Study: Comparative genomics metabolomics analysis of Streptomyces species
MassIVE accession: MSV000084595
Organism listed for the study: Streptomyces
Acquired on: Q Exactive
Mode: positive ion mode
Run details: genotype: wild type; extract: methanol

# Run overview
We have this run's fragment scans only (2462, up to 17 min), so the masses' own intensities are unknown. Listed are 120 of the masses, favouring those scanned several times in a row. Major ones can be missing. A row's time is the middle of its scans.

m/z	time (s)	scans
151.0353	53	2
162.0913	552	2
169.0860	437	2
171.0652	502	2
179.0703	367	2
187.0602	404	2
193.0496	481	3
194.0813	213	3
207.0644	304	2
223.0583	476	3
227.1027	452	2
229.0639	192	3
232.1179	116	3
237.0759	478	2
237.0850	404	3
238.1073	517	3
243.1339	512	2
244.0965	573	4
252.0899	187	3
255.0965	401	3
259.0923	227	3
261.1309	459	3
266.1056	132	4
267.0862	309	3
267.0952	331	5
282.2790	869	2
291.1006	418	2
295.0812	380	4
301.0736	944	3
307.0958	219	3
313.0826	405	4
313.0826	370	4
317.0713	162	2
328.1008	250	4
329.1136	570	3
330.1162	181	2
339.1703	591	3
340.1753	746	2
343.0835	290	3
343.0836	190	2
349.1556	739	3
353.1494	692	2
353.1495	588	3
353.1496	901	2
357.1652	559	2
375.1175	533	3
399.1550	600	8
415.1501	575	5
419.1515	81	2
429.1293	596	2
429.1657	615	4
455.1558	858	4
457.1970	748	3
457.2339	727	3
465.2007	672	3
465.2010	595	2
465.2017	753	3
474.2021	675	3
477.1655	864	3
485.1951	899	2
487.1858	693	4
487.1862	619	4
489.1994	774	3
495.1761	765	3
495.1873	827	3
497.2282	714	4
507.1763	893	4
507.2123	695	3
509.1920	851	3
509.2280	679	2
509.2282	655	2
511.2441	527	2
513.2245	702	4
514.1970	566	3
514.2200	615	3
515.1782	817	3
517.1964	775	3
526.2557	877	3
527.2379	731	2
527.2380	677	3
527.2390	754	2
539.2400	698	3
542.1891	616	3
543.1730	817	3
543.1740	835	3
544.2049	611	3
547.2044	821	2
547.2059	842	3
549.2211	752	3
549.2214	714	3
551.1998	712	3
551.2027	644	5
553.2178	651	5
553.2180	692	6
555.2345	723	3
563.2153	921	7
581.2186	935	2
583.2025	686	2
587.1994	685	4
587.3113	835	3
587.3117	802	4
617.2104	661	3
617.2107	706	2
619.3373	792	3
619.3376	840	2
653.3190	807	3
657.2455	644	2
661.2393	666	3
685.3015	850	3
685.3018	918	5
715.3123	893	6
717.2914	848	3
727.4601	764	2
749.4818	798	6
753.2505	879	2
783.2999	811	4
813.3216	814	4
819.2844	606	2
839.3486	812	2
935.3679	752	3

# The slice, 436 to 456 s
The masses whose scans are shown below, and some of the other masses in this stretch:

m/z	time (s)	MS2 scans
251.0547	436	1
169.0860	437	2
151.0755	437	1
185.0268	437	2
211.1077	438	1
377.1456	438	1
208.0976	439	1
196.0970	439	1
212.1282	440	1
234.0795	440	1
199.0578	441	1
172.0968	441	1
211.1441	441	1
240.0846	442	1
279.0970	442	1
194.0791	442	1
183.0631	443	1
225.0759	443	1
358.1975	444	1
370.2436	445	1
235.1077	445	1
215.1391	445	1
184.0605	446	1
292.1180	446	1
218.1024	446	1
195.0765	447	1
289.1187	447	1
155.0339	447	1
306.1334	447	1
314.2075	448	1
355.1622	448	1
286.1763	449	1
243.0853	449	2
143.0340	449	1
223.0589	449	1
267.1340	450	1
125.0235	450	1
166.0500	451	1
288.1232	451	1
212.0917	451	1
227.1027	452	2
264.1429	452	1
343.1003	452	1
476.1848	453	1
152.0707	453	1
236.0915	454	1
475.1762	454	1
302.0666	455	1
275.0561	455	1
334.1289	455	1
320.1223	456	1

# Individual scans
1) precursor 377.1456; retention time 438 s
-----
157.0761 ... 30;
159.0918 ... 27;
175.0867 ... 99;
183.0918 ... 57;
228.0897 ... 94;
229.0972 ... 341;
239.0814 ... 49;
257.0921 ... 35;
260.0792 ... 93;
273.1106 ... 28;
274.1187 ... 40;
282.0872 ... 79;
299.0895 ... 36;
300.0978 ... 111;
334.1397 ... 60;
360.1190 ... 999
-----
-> The ion is C17H21N4O6+. Likely class: Indoles and derivatives.
Fragment ions:
m/z 360.1190 C17H18N3O6+ (loss of NH3)
m/z 334.1397 C16H20N3O5+ (loss of HNCO)
m/z 300.0978 C15H14N3O4+ (loss of C2H7NO2)
m/z 282.0872 C15H12N3O3+
m/z 239.0814 C14H11N2O2+ (loss of C3H10N2O4)
m/z 229.0972 C13H13N2O2+ (loss of C4H8N2O4)
m/z 183.0918 C12H11N2+ (loss of C5H10N2O6)
m/z 175.0867 C10H11N2O+

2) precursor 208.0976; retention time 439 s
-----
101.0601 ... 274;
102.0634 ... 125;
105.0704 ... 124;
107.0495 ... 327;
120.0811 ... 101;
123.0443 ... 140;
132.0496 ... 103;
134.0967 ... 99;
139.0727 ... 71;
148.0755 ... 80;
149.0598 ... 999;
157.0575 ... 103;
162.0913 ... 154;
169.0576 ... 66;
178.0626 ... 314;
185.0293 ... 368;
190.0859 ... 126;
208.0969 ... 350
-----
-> Likely formula C11H13NO3 ([M+H]+, ion C11H14NO3+). This scan alone may not settle the call.
Fragment ions:
m/z 208.0969 C11H14NO3+ precursor
m/z 190.0859 C11H12NO2+ (loss of H2O)
m/z 178.0626 C10H10O3+•
m/z 162.0913 C10H12NO+ (loss of CH2O2)
m/z 149.0598 C9H9O2+ (loss of C2H5NO)
m/z 148.0755 C9H10NO+ (loss of C2H4O2)
m/z 134.0967 C9H12N+ (loss of C2H2O3)
m/z 123.0443 C7H7O2+ (loss of C4H7NO)
m/z 120.0811 C8H10N+ (loss of C3H4O3)
m/z 107.0495 C7H7O+ (loss of C4H7NO2)
m/z 105.0704 C8H9+ (loss of C3H5NO3)
m/z 101.0601 C5H9O2+ (loss of C6H5NO)

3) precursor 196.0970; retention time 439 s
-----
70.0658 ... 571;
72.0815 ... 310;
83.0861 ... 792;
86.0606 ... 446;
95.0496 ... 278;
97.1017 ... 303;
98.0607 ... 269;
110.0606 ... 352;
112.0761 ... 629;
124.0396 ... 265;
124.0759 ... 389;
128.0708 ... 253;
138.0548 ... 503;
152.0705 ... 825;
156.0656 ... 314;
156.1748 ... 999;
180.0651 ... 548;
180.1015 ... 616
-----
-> Best ion formula, uncertain: C10H14NO3+.
Fragment ions:
m/z 180.0651 C9H10NO3+ (loss of CH4)
m/z 156.0656 C7H10NO3+ (loss of C3H4)
m/z 152.0705 C8H10NO2+ (loss of C2H4O)
m/z 138.0548 C7H8NO2+ (loss of C3H6O)
m/z 128.0708 C6H10NO2+ (loss of C4H4O)
m/z 124.0759 C7H10NO+ (loss of C3H4O2)
m/z 124.0396 C6H6NO2+ (loss of C4H8O)
m/z 112.0761 C6H10NO+ (loss of C4H4O2)
m/z 110.0606 C6H8NO+ (loss of C4H6O2)
m/z 98.0607 C5H8NO+ (loss of C5H6O2)
m/z 97.1017 C7H13+ (loss of C3HNO3)
m/z 95.0496 C6H7O+ (loss of C4H7NO2)
m/z 86.0606 C4H8NO+ (loss of C6H6O2)
m/z 83.0861 C6H11+ (loss of C4H3NO3)
m/z 72.0815 C4H10N+ (loss of C6H4O3)
m/z 70.0658 C4H8N+ (loss of C6H6O3)

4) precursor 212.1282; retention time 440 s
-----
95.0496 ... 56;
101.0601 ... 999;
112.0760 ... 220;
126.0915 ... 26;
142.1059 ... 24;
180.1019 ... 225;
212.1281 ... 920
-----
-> The ion is C11H18NO3+.
Fragment ions:
m/z 212.1281 C11H18NO3+ precursor
m/z 180.1019 C10H14NO2+ (loss of CH4O)
m/z 112.0760 C6H10NO+ (loss of C5H8O2)
m/z 101.0601 C5H9O2+ (loss of C6H9NO)
m/z 95.0496 C6H7O+ (loss of C5H11NO2)

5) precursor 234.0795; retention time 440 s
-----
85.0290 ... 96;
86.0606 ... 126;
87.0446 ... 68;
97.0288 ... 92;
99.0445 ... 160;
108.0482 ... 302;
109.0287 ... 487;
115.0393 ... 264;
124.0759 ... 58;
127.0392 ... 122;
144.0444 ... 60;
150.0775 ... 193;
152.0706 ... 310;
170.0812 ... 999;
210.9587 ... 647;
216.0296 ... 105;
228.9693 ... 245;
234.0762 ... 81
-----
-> Best ion formula, uncertain: C9H16NO4S+.
Fragment ions:
m/z 170.0812 C8H12NO3+ (loss of CH4OS)
m/z 152.0706 C8H10NO2+
m/z 144.0444 C9H6NO+
m/z 127.0392 C6H7O3+ (loss of C3H9NOS)
m/z 124.0759 C7H10NO+ (loss of C2H6O3S)
m/z 115.0393 C5H7O3+ (loss of C4H9NOS)
m/z 109.0287 C6H5O2+
m/z 108.0482 C3H10NOS+ (loss of C6H6O3)
m/z 99.0445 C5H7O2+ (loss of C4H9NO2S)
m/z 97.0288 C5H5O2+ (loss of C4H11NO2S)
m/z 87.0446 C4H7O2+ (loss of C5H9NO2S)
m/z 86.0606 C4H8NO+ (loss of C5H8O3S)
m/z 85.0290 C4H5O2+ (loss of C5H11NO2S)

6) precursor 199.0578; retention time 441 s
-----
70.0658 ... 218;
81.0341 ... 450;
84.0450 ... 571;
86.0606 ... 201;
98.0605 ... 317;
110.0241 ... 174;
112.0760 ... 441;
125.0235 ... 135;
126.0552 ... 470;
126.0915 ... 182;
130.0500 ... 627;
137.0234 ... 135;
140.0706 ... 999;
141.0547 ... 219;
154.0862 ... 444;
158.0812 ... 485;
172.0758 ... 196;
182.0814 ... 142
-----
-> Fragments with one fitting formula: 130.0500 C5H8NO3+, 126.0552 C6H8NO2+, 125.0235 C6H5O3+. No confident formula. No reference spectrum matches.

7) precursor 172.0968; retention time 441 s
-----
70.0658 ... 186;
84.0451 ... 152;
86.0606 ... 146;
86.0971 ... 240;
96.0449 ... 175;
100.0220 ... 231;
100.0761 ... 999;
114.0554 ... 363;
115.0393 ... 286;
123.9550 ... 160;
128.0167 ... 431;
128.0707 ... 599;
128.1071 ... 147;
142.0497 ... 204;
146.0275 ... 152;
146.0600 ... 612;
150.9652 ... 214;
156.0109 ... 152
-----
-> The ion is C8H14NO3+.
Fragment ions:
m/z 142.0497 C6H8NO3+ (loss of C2H6)
m/z 128.1071 C7H14NO+ (loss of CO2)
m/z 128.0707 C6H10NO2+ (loss of C2H4O)
m/z 115.0393 C5H7O3+ (loss of C3H7N)
m/z 114.0554 C5H8NO2+ (loss of C3H6O)
m/z 100.0761 C5H10NO+ (loss of C3H4O2)
m/z 96.0449 C5H6NO+ (loss of C3H8O2)
m/z 86.0971 C5H12N+ (loss of C3H2O3)
m/z 86.0606 C4H8NO+ (loss of C4H6O2)
m/z 84.0451 C4H6NO+ (loss of C4H8O2)
m/z 70.0658 C4H8N+ (loss of C4H6O3)

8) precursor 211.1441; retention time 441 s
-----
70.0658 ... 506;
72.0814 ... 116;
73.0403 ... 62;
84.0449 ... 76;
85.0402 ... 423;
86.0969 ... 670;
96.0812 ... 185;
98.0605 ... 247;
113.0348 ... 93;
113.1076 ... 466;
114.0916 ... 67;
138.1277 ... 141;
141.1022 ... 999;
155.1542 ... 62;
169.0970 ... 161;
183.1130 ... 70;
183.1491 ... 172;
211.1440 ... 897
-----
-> Likely formula C11H18N2O2 ([M+H]+, ion C11H19N2O2+). Likely class: Carboxylic acids and derivatives.
Fragment ions:
m/z 211.1440 C11H19N2O2+ precursor
m/z 183.1491 C10H19N2O+ (loss of CO)
m/z 183.1130 C9H15N2O2+ (loss of C2H4)
m/z 169.0970 C8H13N2O2+ (loss of C3H6)
m/z 155.1542 C9H19N2+ (loss of C2O2)
m/z 141.1022 C7H13N2O+ (loss of C4H6O)
m/z 138.1277 C9H16N+ (loss of C2H3NO2)
m/z 114.0916 C6H12NO+ (loss of C5H7NO)
m/z 113.1076 C6H13N2+ (loss of C5H6O2)
m/z 113.0348 C4H5N2O2+ (loss of C7H14)
m/z 98.0605 C5H8NO+ (loss of C6H11NO)
m/z 96.0812 C6H10N+ (loss of C5H9NO2)
m/z 86.0969 C5H12N+ (loss of C6H7NO2)
m/z 85.0402 C3H5N2O+ (loss of C8H14O)
m/z 84.0449 C4H6NO+ (loss of C7H13NO)
m/z 73.0403 C2H5N2O+ (loss of C9H14O)
m/z 72.0814 C4H10N+ (loss of C7H9NO2)
m/z 70.0658 C4H8N+ (loss of C7H11NO2)
Chance of each structure for C11H18N2O2 [M+H]+:
Cyclo(proline-leucine), CC(C)CC1NC(=O)C2CCCN2C1=O 0.22
other 0.78

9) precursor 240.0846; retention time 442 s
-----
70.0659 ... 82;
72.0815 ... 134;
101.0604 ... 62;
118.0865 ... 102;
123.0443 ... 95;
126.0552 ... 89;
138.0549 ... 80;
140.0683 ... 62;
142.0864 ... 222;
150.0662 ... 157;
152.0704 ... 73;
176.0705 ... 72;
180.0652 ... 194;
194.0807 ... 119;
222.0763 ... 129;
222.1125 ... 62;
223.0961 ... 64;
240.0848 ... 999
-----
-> Best ion formula, uncertain: C9H15NNaO5+. This ion alone may not settle the call.
Fragment ions:
m/z 240.0848 C9H15NNaO5+ precursor
m/z 180.0652 C9H10NO3+
m/z 152.0704 C8H10NO2+
m/z 142.0864 C7H12NO2+ (loss of C2H3NaO3)
m/z 140.0683 C5H11NNaO2+ (loss of C4H4O3)
m/z 138.0549 C7H8NO2+
m/z 126.0552 C6H8NO2+ (loss of C3H7NaO3)
m/z 123.0443 C7H7O2+
m/z 118.0865 C5H12NO2+ (loss of C4H3NaO3)
m/z 101.0604 C5H9O2+ (loss of C4H6NNaO3)
m/z 72.0815 C4H10N+ (loss of C5H5NaO5)
m/z 70.0659 C4H8N+ (loss of C5H7NaO5)

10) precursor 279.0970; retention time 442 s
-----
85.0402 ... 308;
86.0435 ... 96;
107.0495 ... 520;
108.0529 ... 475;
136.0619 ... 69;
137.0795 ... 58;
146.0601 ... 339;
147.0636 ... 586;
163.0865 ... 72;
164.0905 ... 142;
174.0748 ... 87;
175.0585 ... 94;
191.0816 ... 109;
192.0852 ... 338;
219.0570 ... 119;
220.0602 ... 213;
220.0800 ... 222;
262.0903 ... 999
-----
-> Best ion formula, uncertain: C13H15N2O5+. This scan alone may not settle the call.

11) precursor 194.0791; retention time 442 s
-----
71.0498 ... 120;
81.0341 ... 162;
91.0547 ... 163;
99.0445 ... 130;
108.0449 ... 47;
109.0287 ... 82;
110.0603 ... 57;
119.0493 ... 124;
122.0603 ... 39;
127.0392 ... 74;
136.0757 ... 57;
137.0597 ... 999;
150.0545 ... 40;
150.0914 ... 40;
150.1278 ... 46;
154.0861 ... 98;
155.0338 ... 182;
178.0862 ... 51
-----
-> Best ion formula, uncertain: C8H13NNaO3+. This ion alone may not settle the call.
Fragment ions:
m/z 154.0861 C8H12NO2+ (loss of HNaO)
m/z 137.0597 C8H9O2+
m/z 136.0757 C8H10NO+
m/z 127.0392 C6H7O3+ (loss of C2H6NNa)
m/z 119.0493 C8H7O+
m/z 110.0603 C6H8NO+ (loss of C2H5NaO2)
m/z 109.0287 C6H5O2+
m/z 108.0449 C6H6NO+
m/z 99.0445 C5H7O2+ (loss of C3H6NNaO)
m/z 91.0547 C7H7+
m/z 81.0341 C5H5O+ (loss of C3H8NNaO2)
m/z 71.0498 C4H7O+ (loss of C4H6NNaO2)

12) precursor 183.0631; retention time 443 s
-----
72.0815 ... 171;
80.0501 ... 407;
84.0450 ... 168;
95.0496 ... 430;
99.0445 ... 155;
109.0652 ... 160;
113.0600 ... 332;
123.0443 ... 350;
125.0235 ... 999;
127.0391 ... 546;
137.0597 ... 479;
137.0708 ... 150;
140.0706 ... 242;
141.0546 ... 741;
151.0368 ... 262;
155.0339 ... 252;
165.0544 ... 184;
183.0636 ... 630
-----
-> Losses from the precursor: CH4O to 151.0368. Fragments with one fitting formula: 141.0546 C7H9O3+, 137.0708 C7H9N2O+, 127.0391 C6H7O3+, 125.0235 C6H5O3+, 113.0600 C6H9O2+, 99.0445 C5H7O2+, 80.0501 C5H6N+. No confident formula. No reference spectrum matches.

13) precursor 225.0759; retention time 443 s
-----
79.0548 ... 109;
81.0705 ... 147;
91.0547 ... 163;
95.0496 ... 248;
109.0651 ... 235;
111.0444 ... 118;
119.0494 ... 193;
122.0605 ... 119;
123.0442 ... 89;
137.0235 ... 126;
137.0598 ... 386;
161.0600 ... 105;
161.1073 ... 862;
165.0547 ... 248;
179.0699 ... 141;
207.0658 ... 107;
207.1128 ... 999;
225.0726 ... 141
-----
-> The ion is C11H13O5+.
Fragment ions:
m/z 207.0658 C11H11O4+ (loss of H2O)
m/z 179.0699 C10H11O3+ (loss of CH2O2)
m/z 165.0547 C9H9O3+ (loss of C2H4O2)
m/z 161.0600 C10H9O2+ (loss of CH2O2 + H2O)
m/z 137.0598 C8H9O2+ (loss of C3H4O3)
m/z 137.0235 C7H5O3+ (loss of C4H8O2)
m/z 123.0442 C7H7O2+ (loss of C4H6O3)
m/z 119.0494 C8H7O+ (loss of C3H6O4)
m/z 111.0444 C6H7O2+ (loss of C5H6O3)
m/z 109.0651 C7H9O+ (loss of C4H4O4)
m/z 95.0496 C6H7O+ (loss of C5H6O4)
m/z 91.0547 C7H7+ (loss of C4H6O5)
m/z 81.0705 C6H9+ (loss of C5H4O5)
m/z 79.0548 C6H7+ (loss of C5H6O5)
Chance of each structure for C11H12O5 [M+H]+:
CC12OC3OC4OC5OC(O1)C1C5C4C3C12 0.06
massarigenin D, C=C1OC(=O)C2(C(C)C=CC(=O)C2O)C1O 0.05
other 0.89

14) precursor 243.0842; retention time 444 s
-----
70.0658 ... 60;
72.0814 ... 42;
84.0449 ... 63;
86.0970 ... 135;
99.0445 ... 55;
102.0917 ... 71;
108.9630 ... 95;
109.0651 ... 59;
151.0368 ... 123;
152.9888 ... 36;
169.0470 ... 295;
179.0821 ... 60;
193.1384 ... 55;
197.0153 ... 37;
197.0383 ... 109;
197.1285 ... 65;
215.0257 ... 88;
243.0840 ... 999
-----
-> Fragments with one fitting formula: 99.0445 C5H7O2+, 84.0449 C4H6NO+. No confident formula. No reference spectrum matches.

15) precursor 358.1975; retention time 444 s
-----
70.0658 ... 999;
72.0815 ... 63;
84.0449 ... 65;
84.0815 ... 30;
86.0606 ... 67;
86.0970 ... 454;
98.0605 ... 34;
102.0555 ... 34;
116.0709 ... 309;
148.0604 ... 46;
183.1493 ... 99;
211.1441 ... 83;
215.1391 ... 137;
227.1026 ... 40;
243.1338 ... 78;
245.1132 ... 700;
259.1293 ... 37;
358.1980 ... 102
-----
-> [M+H]+ of C16H27N3O6; a weak lead is Ile-Pro-Glu, CCC(C)C(N)C(=O)N1CCCC1C(=O)NC(CCC(=O)O)C(=O)O or something close to it.
Fragment ions:
m/z 358.1980 C16H28N3O6+ precursor
m/z 245.1132 C10H17N2O5+ (loss of C6H11NO)
m/z 243.1338 C11H19N2O4+ (loss of C5H9NO2)
m/z 215.1391 C10H19N2O3+ (loss of C6H9NO3)
m/z 211.1441 C11H19N2O2+ (loss of C5H9NO4)
m/z 183.1493 C10H19N2O+ (loss of C6H9NO5)
m/z 148.0604 C5H10NO4+
m/z 116.0709 C5H10NO2+
m/z 86.0970 C5H12N+
m/z 86.0606 C4H8NO+
m/z 84.0449 C4H6NO+
m/z 72.0815 C4H10N+
m/z 70.0658 C4H8N+
Chance of each structure for C16H27N3O6 [M+H]+:
Ile-Pro-Glu, CCC(C)C(N)C(=O)N1CCCC1C(=O)NC(CCC(=O)O)C(=O)O 0.13
Leu-Pro-Glu, CC(C)CC(N)C(=O)N1CCCC1C(=O)NC(CCC(=O)O)C(=O)O 0.10
other 0.77

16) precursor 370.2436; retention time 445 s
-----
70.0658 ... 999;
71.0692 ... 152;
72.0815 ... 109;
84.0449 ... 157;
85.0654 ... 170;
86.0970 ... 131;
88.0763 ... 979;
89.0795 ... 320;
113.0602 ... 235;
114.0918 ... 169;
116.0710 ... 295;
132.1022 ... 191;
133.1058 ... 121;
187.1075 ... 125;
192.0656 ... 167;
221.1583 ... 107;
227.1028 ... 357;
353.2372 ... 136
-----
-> Fragments with one fitting formula: 132.1022 C6H14NO2+, 116.0710 C5H10NO2+, 114.0918 C6H12NO+, 113.0602 C6H9O2+, 88.0763 C4H10NO+, 86.0970 C5H12N+, 85.0654 C5H9O+, 84.0449 C4H6NO+. No confident formula. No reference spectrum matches.

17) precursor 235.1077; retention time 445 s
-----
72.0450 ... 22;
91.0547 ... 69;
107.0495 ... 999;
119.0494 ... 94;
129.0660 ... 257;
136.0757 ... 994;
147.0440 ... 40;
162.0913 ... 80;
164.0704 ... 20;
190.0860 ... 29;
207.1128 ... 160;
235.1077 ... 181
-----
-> [M+H]+ of C12H14N2O3; a weak lead is cyclo(L-Tyr-Ala), CC1NC(=O)C(Cc2ccc(O)cc2)NC1=O or something close to it. Likely class: Carboxylic acids and derivatives.
Fragment ions:
m/z 235.1077 C12H15N2O3+ precursor
m/z 207.1128 C11H15N2O2+ (loss of CO)
m/z 162.0913 C10H12NO+ (loss of C2H3NO2)
m/z 136.0757 C8H10NO+ (loss of C4H5NO2)
m/z 129.0660 C5H9N2O2+ (loss of C7H6O)
m/z 119.0494 C8H7O+ (loss of C4H8N2O2)
m/z 107.0495 C7H7O+ (loss of C5H8N2O2)
m/z 91.0547 C7H7+ (loss of C5H8N2O3)

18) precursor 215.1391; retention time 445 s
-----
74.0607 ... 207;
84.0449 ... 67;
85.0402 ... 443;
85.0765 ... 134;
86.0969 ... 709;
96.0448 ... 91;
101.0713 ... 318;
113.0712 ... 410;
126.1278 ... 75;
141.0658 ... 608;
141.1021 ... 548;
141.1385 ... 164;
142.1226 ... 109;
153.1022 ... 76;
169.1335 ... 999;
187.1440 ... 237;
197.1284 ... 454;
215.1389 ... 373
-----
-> The ion is C10H19N2O3+.
Fragment ions:
m/z 215.1389 C10H19N2O3+ precursor
m/z 197.1284 C10H17N2O2+ (loss of H2O)
m/z 187.1440 C9H19N2O2+ (loss of CO)
m/z 169.1335 C9H17N2O+ (loss of CH2O2)
m/z 153.1022 C8H13N2O+ (loss of C2H6O2)
m/z 142.1226 C8H16NO+ (loss of C2H3NO2)
m/z 141.1385 C8H17N2+ (loss of C2H2O3)
m/z 141.1021 C7H13N2O+ (loss of C3H6O2)
m/z 141.0658 C6H9N2O2+ (loss of C4H10O)
m/z 126.1278 C8H16N+ (loss of C2H3NO3)
m/z 113.0712 C5H9N2O+ (loss of C5H10O2)
m/z 101.0713 C4H9N2O+ (loss of C6H10O2)
m/z 96.0448 C5H6NO+ (loss of C5H13NO2)
m/z 86.0969 C5H12N+ (loss of C5H7NO3)
m/z 85.0765 C4H9N2+ (loss of C6H10O3)
m/z 85.0402 C3H5N2O+ (loss of C7H14O2)
m/z 84.0449 C4H6NO+ (loss of C6H13NO2)
m/z 74.0607 C3H8NO+ (loss of C7H11NO2)

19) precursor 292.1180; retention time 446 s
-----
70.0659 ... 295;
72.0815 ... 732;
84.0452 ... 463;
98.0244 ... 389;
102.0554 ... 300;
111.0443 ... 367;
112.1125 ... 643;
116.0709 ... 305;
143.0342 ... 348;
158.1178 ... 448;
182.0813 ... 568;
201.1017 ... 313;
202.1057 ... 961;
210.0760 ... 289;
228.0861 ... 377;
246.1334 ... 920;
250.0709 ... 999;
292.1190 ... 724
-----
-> Best ion formula, uncertain: C15H18NO5+.
Fragment ions:
m/z 292.1190 C15H18NO5+ precursor
m/z 250.0709 C12H12NO5+ (loss of C3H6)
m/z 210.0760 C10H12NO4+ (loss of C5H6O)
m/z 182.0813 C9H12NO3+ (loss of C6H6O2)
m/z 143.0342 C6H7O4+ (loss of C9H11NO)
m/z 116.0709 C5H10NO2+ (loss of C10H8O3)
m/z 112.1125 C7H14N+ (loss of C8H4O5)
m/z 111.0443 C6H7O2+ (loss of C9H11NO3)
m/z 102.0554 C4H8NO2+ (loss of C11H10O3)
m/z 98.0244 C4H4NO2+ (loss of C11H14O3)
m/z 84.0452 C4H6NO+
m/z 72.0815 C4H10N+
m/z 70.0659 C4H8N+

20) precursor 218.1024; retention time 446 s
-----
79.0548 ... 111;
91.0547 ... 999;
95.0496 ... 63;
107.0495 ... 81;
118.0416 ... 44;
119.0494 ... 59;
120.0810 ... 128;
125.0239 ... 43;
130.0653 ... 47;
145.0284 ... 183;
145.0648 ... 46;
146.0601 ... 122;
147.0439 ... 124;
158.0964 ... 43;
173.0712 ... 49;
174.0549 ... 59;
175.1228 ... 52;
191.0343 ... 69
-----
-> Best ion formula, uncertain: C9H16NO5+. This ion alone may not settle the call.
Fragment ions:
m/z 147.0439 C9H7O2+
m/z 146.0601 C9H8NO+
m/z 125.0239 C6H5O3+
m/z 120.0810 C8H10N+
m/z 119.0494 C8H7O+
m/z 107.0495 C7H7O+
m/z 95.0496 C6H7O+ (loss of C3H9NO4)
m/z 91.0547 C7H7+
m/z 79.0548 C6H7+ (loss of C3H9NO5)

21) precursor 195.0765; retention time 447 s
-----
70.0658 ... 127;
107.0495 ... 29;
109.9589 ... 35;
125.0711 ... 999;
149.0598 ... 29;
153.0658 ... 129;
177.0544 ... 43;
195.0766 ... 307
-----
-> The ion is C9H11N2O3+.
Fragment ions:
m/z 195.0766 C9H11N2O3+ precursor
m/z 153.0658 C7H9N2O2+ (loss of C2H2O)
m/z 125.0711 C6H9N2O+ (loss of C3H2O2)
m/z 70.0658 C4H8N+ (loss of C5H3NO3)

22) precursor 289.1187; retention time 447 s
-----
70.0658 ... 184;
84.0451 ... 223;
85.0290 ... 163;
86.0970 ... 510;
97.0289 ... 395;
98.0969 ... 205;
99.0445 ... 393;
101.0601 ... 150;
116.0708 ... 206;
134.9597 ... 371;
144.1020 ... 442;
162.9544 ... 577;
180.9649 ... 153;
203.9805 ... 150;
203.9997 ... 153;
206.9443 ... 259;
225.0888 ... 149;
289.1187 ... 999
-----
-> Fragments with one fitting formula: 116.0708 C5H10NO2+, 101.0601 C5H9O2+, 99.0445 C5H7O2+, 98.0969 C6H12N+, 97.0289 C5H5O2+, 86.0970 C5H12N+, 85.0290 C4H5O2+, 84.0451 C4H6NO+. No confident formula. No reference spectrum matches.

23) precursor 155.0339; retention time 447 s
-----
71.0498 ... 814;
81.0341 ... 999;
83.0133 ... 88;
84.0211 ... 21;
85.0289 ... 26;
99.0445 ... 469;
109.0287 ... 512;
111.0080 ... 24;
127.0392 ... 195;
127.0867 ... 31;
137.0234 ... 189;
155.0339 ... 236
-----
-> C7H6O4, seen as [M+H]+. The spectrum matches patulin, O1C(=O)C=C2C1=CCOC2O (MSI level 2). (Organoheterocyclic compounds / Pyrans).
Fragment ions:
m/z 155.0339 C7H7O4+ precursor
m/z 137.0234 C7H5O3+ (loss of H2O)
m/z 127.0392 C6H7O3+ (loss of CO)
m/z 111.0080 C5H3O3+ (loss of C2H4O)
m/z 109.0287 C6H5O2+ (loss of CH2O2)
m/z 99.0445 C5H7O2+ (loss of C2O2)
m/z 85.0289 C4H5O2+ (loss of C3H2O2)
m/z 83.0133 C4H3O2+ (loss of C3H4O2)
m/z 81.0341 C5H5O+ (loss of C2H2O3)
m/z 71.0498 C4H7O+ (loss of C3O3)

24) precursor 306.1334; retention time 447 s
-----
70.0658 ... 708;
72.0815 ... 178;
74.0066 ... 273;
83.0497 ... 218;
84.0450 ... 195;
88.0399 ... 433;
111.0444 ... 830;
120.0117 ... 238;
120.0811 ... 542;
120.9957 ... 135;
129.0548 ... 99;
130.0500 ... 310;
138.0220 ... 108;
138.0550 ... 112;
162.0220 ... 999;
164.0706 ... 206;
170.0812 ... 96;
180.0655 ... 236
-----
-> Best ion formula, uncertain: C16H20NO5+.
Fragment ions:
m/z 180.0655 C9H10NO3+ (loss of C7H10O2)
m/z 170.0812 C8H12NO3+ (loss of C8H8O2)
m/z 164.0706 C9H10NO2+ (loss of C7H10O3)
m/z 138.0550 C7H8NO2+ (loss of C9H12O3)
m/z 130.0500 C5H8NO3+ (loss of C11H12O2)
m/z 129.0548 C6H9O3+ (loss of C10H11NO2)
m/z 120.0811 C8H10N+ (loss of C8H10O5)
m/z 111.0444 C6H7O2+ (loss of C10H13NO3)
m/z 88.0399 C3H6NO2+
m/z 84.0450 C4H6NO+
m/z 83.0497 C5H7O+
m/z 72.0815 C4H10N+
m/z 70.0658 C4H8N+

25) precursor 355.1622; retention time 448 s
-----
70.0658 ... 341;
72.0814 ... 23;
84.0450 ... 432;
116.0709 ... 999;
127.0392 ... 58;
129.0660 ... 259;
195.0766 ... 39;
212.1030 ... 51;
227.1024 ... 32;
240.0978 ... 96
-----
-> Likely formula C15H22N4O6 ([M+H]+, ion C15H23N4O6+). Likely class: Polypeptides.
Fragment ions:
m/z 240.0978 C10H14N3O4+ (loss of C5H9NO2)
m/z 212.1030 C9H14N3O3+ (loss of C6H9NO3)
m/z 129.0660 C5H9N2O2+
m/z 127.0392 C6H7O3+
m/z 116.0709 C5H10NO2+
m/z 84.0450 C4H6NO+
m/z 70.0658 C4H8N+
Chance of each structure for C15H22N4O6 [M+H]+:
NC(=O)CCC(NC(=O)C1CCC(=O)N1)C(=O)N1CCCC1C(=O)O (in silico) 0.22
other 0.78

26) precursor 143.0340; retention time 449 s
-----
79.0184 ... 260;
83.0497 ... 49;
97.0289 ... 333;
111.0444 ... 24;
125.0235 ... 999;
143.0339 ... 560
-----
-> The ion is C6H7O4+.
Fragment ions:
m/z 143.0339 C6H7O4+ precursor
m/z 125.0235 C6H5O3+ (loss of H2O)
m/z 97.0289 C5H5O2+ (loss of CH2O2)
m/z 79.0184 C5H3O+ (loss of CH2O2 + H2O)

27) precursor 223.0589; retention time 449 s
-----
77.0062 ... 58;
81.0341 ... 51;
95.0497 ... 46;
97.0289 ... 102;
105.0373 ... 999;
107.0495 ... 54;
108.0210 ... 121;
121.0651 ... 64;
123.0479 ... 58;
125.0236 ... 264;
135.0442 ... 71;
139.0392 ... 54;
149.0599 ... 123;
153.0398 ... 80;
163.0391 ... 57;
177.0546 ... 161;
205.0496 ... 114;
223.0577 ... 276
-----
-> Losses from the precursor: H2O to 205.0496, CH2O2 to 177.0546, C2H2O3 to 149.0599. Fragments with one fitting formula: 139.0392 C7H7O3+, 125.0236 C6H5O3+, 121.0651 C8H9O+, 107.0495 C7H7O+, 97.0289 C5H5O2+, 81.0341 C5H5O+. No confident formula. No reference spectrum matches.

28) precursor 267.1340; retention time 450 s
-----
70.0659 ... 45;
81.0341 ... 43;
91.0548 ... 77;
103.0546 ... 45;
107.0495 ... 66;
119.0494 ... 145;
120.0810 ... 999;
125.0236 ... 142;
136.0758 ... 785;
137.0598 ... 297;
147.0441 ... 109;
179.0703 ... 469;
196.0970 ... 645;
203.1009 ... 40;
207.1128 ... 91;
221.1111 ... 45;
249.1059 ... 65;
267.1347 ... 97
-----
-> [M+H]+ of C13H18N2O4; a weak lead is H-Thr-Phe-OH, CC(O)C(N)C(=O)NC(Cc1ccccc1)C(=O)O or something close to it. Likely class: Carboxylic acids and derivatives.
Fragment ions:
m/z 267.1347 C13H19N2O4+ precursor
m/z 207.1128 C11H15N2O2+ (loss of C2H4O2)
m/z 196.0970 C10H14NO3+ (loss of C3H5NO)
m/z 179.0703 C10H11O3+ (loss of C3H8N2O)
m/z 147.0441 C9H7O2+ (loss of C4H12N2O2)
m/z 137.0598 C8H9O2+ (loss of C5H10N2O2)
m/z 136.0758 C8H10NO+ (loss of C5H9NO3)
m/z 125.0236 C6H5O3+ (loss of C7H14N2O)
m/z 120.0810 C8H10N+ (loss of C5H9NO4)
m/z 119.0494 C8H7O+ (loss of C5H12N2O3)
m/z 107.0495 C7H7O+ (loss of C6H12N2O3)
m/z 103.0546 C8H7+ (loss of C5H12N2O4)
m/z 91.0548 C7H7+ (loss of C6H12N2O4)
m/z 81.0341 C5H5O+ (loss of C8H14N2O3)
m/z 70.0659 C4H8N+ (loss of C9H11NO4)
Chance of each structure for C13H18N2O4 [M+H]+:
H-Thr-Phe-OH, CC(O)C(N)C(=O)NC(Cc1ccccc1)C(=O)O 0.21
other 0.79

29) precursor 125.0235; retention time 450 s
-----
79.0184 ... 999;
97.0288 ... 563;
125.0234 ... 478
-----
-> Likely formula C6H4O3 ([M+H]+, ion C6H5O3+).
Fragment ions:
m/z 125.0234 C6H5O3+ precursor
m/z 97.0288 C5H5O2+ (loss of CO)
m/z 79.0184 C5H3O+ (loss of CH2O2)

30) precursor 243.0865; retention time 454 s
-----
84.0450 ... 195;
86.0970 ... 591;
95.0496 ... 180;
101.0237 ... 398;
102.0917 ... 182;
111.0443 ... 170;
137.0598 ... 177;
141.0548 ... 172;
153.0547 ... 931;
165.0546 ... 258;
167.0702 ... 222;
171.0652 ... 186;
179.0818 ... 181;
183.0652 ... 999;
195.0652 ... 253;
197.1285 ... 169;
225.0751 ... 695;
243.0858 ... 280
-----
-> Losses from the precursor: C2H4O2 to 183.0652, C5H8O4 to 111.0443. Fragments with one fitting formula: 153.0547 C8H9O3+, 141.0548 C7H9O3+, 111.0443 C6H7O2+, 101.0237 C4H5O3+, 95.0496 C6H7O+, 84.0450 C4H6NO+. No confident formula. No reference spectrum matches.

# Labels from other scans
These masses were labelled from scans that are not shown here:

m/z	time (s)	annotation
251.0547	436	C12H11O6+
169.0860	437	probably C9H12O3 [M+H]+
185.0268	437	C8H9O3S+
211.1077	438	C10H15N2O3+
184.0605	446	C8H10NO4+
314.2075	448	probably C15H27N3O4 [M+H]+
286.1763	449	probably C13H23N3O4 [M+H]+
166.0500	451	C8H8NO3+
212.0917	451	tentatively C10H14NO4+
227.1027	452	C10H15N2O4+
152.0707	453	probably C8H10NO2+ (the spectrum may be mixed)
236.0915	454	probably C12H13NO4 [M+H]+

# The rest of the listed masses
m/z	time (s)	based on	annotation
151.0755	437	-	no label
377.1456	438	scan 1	C17H21N4O6+
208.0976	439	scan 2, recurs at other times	probably C11H13NO3 [M+H]+ (perhaps background, or a peak's tail)
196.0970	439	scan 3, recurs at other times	tentatively C10H14NO3+ (perhaps background, or a peak's tail)
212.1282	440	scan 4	C11H18NO3+
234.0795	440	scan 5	tentatively C9H16NO4S+
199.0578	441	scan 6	no label
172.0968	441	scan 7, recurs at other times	C8H14NO3+ (perhaps background, or a peak's tail)
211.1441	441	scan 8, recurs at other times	probably C11H18N2O2 [M+H]+ (perhaps background, or a peak's tail)
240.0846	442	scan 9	tentatively C9H15NNaO5+
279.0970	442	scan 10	tentatively C13H15N2O5+
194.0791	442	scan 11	tentatively C8H13NNaO3+
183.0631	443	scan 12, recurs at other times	no label (perhaps background, or a peak's tail)
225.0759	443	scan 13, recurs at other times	C11H13O5+ (perhaps background, or a peak's tail)
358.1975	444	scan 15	tentatively Ile-Pro-Glu or an isomer, C16H27N3O6 [M+H]+
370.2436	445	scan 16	no label
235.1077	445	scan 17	tentatively cyclo(L-Tyr-Ala) or an isomer, C12H14N2O3 [M+H]+
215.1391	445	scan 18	C10H19N2O3+
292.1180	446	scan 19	tentatively C15H18NO5+
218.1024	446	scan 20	tentatively C9H16NO5+
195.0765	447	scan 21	C9H11N2O3+
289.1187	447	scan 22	no label
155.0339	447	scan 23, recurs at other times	putatively patulin, C7H6O4 [M+H]+ (perhaps background, or a peak's tail)
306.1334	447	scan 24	tentatively C16H20NO5+
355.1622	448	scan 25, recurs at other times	probably C15H22N4O6 [M+H]+ (perhaps background, or a peak's tail)
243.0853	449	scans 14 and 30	no label
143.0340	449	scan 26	C6H7O4+
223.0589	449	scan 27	no label
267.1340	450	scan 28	tentatively H-Thr-Phe-OH or an isomer, C13H18N2O4 [M+H]+
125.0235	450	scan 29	probably C6H4O3 [M+H]+
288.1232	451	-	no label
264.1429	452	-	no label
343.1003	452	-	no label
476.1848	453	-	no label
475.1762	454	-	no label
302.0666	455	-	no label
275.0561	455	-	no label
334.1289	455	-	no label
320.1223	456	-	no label